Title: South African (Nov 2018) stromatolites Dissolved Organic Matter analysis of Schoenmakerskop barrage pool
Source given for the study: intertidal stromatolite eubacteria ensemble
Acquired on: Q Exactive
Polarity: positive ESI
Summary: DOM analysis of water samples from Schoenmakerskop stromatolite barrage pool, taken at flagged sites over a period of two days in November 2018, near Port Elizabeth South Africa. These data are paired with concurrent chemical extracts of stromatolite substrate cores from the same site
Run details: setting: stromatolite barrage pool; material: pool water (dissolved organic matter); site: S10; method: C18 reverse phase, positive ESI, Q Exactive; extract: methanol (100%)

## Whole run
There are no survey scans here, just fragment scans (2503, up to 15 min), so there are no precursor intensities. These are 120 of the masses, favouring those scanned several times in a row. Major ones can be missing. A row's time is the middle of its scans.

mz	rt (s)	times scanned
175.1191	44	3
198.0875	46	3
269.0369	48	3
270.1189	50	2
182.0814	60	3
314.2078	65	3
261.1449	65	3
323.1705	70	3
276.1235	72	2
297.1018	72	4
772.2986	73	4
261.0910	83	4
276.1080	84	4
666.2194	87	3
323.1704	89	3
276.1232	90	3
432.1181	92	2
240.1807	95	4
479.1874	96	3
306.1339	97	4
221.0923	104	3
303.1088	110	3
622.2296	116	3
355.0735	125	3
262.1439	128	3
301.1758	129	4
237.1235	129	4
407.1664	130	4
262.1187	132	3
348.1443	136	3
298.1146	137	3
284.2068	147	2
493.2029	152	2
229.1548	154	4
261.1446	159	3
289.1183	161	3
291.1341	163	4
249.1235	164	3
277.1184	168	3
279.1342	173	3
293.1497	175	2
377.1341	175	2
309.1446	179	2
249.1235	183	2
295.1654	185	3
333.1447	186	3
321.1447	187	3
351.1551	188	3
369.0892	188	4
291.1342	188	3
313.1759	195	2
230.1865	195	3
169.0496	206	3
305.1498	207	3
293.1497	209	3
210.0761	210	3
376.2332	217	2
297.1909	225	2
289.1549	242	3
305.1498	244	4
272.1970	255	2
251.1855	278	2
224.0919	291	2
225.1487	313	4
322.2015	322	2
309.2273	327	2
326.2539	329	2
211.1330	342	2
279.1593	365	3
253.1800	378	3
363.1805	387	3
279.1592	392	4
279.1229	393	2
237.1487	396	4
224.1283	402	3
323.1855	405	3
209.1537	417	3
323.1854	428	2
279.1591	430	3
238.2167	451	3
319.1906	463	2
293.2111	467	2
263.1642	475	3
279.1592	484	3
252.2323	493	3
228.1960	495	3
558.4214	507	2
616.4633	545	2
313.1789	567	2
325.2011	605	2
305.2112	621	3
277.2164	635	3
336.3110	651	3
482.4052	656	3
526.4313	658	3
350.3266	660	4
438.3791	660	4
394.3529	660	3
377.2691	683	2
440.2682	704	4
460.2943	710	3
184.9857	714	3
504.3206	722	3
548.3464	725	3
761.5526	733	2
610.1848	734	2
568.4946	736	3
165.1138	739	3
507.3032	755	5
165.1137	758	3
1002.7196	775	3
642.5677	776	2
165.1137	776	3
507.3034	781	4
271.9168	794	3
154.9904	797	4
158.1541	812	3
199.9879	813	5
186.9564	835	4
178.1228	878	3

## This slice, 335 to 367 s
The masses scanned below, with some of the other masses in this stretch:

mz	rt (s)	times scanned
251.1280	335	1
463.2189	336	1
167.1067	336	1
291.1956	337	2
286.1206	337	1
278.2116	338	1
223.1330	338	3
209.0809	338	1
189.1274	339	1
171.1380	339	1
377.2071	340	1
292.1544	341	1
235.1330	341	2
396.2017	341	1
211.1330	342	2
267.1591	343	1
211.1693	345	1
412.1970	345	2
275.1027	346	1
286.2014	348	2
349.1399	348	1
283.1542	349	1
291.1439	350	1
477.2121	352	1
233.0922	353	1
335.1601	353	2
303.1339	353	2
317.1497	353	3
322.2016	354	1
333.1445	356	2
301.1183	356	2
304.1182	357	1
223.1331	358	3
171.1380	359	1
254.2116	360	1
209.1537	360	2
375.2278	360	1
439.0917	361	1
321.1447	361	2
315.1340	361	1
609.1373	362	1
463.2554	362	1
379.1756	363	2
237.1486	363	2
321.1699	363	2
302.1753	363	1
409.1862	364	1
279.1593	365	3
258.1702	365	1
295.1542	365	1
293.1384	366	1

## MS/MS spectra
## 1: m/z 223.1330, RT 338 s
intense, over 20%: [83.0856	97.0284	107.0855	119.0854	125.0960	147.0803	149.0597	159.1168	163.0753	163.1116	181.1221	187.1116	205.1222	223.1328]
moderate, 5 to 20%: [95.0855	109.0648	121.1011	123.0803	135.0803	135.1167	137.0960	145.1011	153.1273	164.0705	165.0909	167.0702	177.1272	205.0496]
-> Ion formula C13H19O3+; adduct and structure open. (p = 1.00)

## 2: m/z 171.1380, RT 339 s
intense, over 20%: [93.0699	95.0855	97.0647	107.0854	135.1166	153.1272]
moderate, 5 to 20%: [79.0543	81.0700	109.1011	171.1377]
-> Ion formula C10H19O2+; adduct and structure open. (p = 1.00)

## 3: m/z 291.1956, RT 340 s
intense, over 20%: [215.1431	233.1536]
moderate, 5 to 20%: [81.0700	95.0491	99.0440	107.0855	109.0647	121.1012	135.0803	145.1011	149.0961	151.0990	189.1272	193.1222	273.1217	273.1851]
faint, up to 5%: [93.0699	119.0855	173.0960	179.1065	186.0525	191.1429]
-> Ion formula C18H27O3+; adduct and structure open. (p = 1.00)

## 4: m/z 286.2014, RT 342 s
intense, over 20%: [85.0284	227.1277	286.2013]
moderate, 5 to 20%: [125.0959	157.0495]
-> Ion formula C15H28NO4+; adduct and structure open. (p = 1.00)

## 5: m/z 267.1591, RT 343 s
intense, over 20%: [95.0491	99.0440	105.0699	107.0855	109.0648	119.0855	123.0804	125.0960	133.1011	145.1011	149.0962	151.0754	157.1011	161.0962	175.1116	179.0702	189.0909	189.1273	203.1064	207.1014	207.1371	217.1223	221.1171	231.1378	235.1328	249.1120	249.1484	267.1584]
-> Ion formula C15H23O4+; adduct and structure open. (p = 1.00)

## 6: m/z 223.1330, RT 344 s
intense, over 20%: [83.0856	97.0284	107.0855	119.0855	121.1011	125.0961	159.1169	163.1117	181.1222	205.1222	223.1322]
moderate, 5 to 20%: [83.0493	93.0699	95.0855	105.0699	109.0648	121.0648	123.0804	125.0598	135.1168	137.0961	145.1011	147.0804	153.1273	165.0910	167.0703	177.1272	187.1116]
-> Level 3: related to the [M+H-H2O]+ ion of 2-(6-hydroxy-6-methyloctyl)-2H-furan-5-one, CCC(C)(O)CCCCCC1C=CC(=O)O1, with +O -H2 (+13.9793 Da). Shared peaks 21, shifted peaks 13. That gives C13H19O3+. Treat the relationship as a lead only.

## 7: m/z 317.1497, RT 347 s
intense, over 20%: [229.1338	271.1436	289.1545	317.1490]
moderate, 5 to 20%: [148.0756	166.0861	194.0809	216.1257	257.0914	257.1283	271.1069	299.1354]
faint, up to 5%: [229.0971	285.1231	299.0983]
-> Ion C17H21N2O4+, likely [M+H]+ of C17H20N2O4; structure open. (p = 0.82)

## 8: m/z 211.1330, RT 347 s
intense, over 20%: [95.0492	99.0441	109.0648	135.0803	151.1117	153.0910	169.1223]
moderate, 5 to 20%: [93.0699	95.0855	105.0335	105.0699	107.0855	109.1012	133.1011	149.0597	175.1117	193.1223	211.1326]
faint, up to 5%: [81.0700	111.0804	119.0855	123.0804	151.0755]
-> Ion formula C12H19O3+; adduct and structure open. (p = 1.00)

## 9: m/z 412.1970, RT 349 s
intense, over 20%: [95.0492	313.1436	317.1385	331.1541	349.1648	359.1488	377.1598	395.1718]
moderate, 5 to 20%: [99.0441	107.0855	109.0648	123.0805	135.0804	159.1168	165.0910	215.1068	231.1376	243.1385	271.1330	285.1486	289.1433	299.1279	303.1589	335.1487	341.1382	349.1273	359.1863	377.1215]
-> Ion C20H30NO8+, likely [M+NH4]+ of C20H26O8; structure open. (p = 0.94)

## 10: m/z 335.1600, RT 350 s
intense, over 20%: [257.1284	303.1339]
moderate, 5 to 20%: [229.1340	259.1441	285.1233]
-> Ion C17H23N2O5+, likely [M+H]+ of C17H22N2O5; structure open. (p = 0.96)

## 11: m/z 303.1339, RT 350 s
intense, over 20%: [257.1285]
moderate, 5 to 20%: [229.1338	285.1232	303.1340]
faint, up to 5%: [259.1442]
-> Ion formula C16H19N2O4+; adduct and structure open. (p = 1.00)

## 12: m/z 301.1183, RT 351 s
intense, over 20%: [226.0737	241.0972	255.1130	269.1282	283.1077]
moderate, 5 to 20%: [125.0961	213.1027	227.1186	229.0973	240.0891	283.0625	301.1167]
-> Ion formula C16H17N2O4+; adduct and structure open. (p = 1.00)

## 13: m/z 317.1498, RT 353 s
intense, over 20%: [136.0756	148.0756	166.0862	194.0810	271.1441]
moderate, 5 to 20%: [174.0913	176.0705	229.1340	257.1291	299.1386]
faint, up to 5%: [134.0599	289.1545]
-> Ion C17H21N2O4+, likely [M+H]+ of C17H20N2O4; structure open. (p = 0.85).
Ranked candidates for C17H20N2O4 [M+H]+:
13% Cc1c(C=O)[nH]c(Cc2[nH]c(C=O)c(C)c2CCC(=O)O)c1C (in silico)
3% Cc1c(C=O)[nH]c(Cc2[nH]c(C=O)c(CCC(=O)O)c2C)c1C (in silico)
84% something else

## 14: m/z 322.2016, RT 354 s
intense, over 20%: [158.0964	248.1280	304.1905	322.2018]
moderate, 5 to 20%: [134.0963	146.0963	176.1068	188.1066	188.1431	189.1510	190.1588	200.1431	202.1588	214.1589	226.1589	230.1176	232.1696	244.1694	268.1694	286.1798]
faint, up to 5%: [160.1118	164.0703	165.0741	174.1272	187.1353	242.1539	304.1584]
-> Ion formula C18H28NO4+; adduct and structure open. (p = 0.98)

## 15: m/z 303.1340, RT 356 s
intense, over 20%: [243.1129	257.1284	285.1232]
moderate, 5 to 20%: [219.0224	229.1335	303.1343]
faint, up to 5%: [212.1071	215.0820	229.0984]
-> Ion formula C16H19N2O4+; adduct and structure open. (p = 1.00)

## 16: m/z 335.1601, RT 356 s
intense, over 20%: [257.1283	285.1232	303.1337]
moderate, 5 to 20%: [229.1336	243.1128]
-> Ion C17H23N2O5+, likely [M+H]+ of C17H22N2O5; structure open. (p = 0.93)

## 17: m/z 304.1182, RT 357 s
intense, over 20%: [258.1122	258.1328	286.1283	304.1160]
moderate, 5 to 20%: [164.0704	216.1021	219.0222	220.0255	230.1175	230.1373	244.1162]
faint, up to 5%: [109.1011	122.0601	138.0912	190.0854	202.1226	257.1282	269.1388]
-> Losses from the precursor: CH2O2 to 258.1122, C2H2O3 to 230.1175.

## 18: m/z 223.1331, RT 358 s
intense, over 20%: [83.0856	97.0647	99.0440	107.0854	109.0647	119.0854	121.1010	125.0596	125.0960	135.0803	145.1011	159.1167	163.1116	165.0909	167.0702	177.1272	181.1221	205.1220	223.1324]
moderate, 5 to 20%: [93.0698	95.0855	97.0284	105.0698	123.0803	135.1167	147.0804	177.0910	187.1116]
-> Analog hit: 2-(6-hydroxy-6-methyloctyl)-2H-furan-5-one | CCC(C)(O)CCCCCC1C=CC(=O)O1 | [M+H-H2O]+ | delta +13.9793 | +O -H2. 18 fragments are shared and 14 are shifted. Ion formula C13H19O3+. Treat the relationship as a lead only.

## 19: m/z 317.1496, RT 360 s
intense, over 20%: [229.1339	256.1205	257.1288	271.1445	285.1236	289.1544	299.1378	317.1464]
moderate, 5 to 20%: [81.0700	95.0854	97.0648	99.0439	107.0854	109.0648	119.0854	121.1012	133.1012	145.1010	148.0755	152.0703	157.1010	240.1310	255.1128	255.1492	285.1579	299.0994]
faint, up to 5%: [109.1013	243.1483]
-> Ion C17H21N2O4+, likely [M+H]+ of C17H20N2O4; structure open. (p = 0.80)

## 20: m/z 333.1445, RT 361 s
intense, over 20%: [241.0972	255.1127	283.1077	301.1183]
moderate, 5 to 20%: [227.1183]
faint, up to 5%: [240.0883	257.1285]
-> Ion formula C17H21N2O5+; adduct and structure open. (p = 0.96)

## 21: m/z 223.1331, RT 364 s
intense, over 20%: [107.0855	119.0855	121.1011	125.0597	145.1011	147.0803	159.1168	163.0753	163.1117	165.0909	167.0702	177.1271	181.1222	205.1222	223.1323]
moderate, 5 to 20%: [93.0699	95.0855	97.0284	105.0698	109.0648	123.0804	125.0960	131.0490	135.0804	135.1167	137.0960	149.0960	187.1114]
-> Ion formula C13H19O3+; adduct and structure open. (p = 1.00)

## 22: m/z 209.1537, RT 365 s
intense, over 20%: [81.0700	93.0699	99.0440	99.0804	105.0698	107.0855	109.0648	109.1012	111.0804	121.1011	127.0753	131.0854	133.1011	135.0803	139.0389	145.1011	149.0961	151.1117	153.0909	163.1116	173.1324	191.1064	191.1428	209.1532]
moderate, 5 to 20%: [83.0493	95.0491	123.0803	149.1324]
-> Ion C13H21O2+, likely [M+H]+ of C13H20O2; structure open. (p = 0.80)

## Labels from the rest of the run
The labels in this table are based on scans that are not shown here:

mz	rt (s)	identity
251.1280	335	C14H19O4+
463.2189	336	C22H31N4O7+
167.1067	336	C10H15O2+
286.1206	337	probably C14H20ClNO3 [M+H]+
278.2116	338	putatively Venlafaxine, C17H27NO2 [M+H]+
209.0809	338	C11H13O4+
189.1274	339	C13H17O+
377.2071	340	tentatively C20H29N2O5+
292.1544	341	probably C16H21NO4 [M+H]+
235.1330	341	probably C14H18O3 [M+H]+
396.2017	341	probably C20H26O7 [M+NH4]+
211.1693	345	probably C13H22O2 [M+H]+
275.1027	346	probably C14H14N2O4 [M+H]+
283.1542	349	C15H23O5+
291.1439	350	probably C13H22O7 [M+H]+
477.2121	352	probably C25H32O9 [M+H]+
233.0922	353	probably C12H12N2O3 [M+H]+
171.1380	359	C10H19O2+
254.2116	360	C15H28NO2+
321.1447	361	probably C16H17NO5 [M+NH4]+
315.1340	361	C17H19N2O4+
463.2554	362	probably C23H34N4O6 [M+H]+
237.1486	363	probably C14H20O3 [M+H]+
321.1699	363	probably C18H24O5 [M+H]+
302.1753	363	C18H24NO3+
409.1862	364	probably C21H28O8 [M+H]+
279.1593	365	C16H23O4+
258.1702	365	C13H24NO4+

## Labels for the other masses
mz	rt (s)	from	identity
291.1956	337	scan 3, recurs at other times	C18H27O3+ (perhaps background, or a peak's tail)
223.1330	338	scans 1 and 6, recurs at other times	C13H19O3+ (perhaps background, or a peak's tail)
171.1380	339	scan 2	C10H19O2+
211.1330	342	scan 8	C12H19O3+
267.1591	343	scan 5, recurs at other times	C15H23O4+ (perhaps background, or a peak's tail)
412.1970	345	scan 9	probably C20H26O8 [M+NH4]+
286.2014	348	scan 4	C15H28NO4+
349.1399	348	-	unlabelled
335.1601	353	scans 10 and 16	probably C17H22N2O5 [M+H]+
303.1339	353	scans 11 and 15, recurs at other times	C16H19N2O4+ (perhaps background, or a peak's tail)
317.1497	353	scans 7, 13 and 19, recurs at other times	probably C17H20N2O4 [M+H]+ (perhaps background, or a peak's tail)
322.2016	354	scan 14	C18H28NO4+
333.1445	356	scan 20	C17H21N2O5+
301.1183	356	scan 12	C16H17N2O4+
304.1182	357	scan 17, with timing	probably [M+H]+ of the molecule that gives 321.1447 (C16H17NO5)
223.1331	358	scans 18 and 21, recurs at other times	C13H19O3+ (perhaps background, or a peak's tail)
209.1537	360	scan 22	probably C13H20O2 [M+H]+
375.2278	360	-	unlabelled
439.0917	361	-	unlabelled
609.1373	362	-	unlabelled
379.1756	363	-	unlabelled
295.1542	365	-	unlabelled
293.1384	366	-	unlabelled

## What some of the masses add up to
- At 361 s, 2 masses probably come from one molecule, C16H17NO5: 321.1447 [M+NH4]+ and 304.1182 [M+H]+.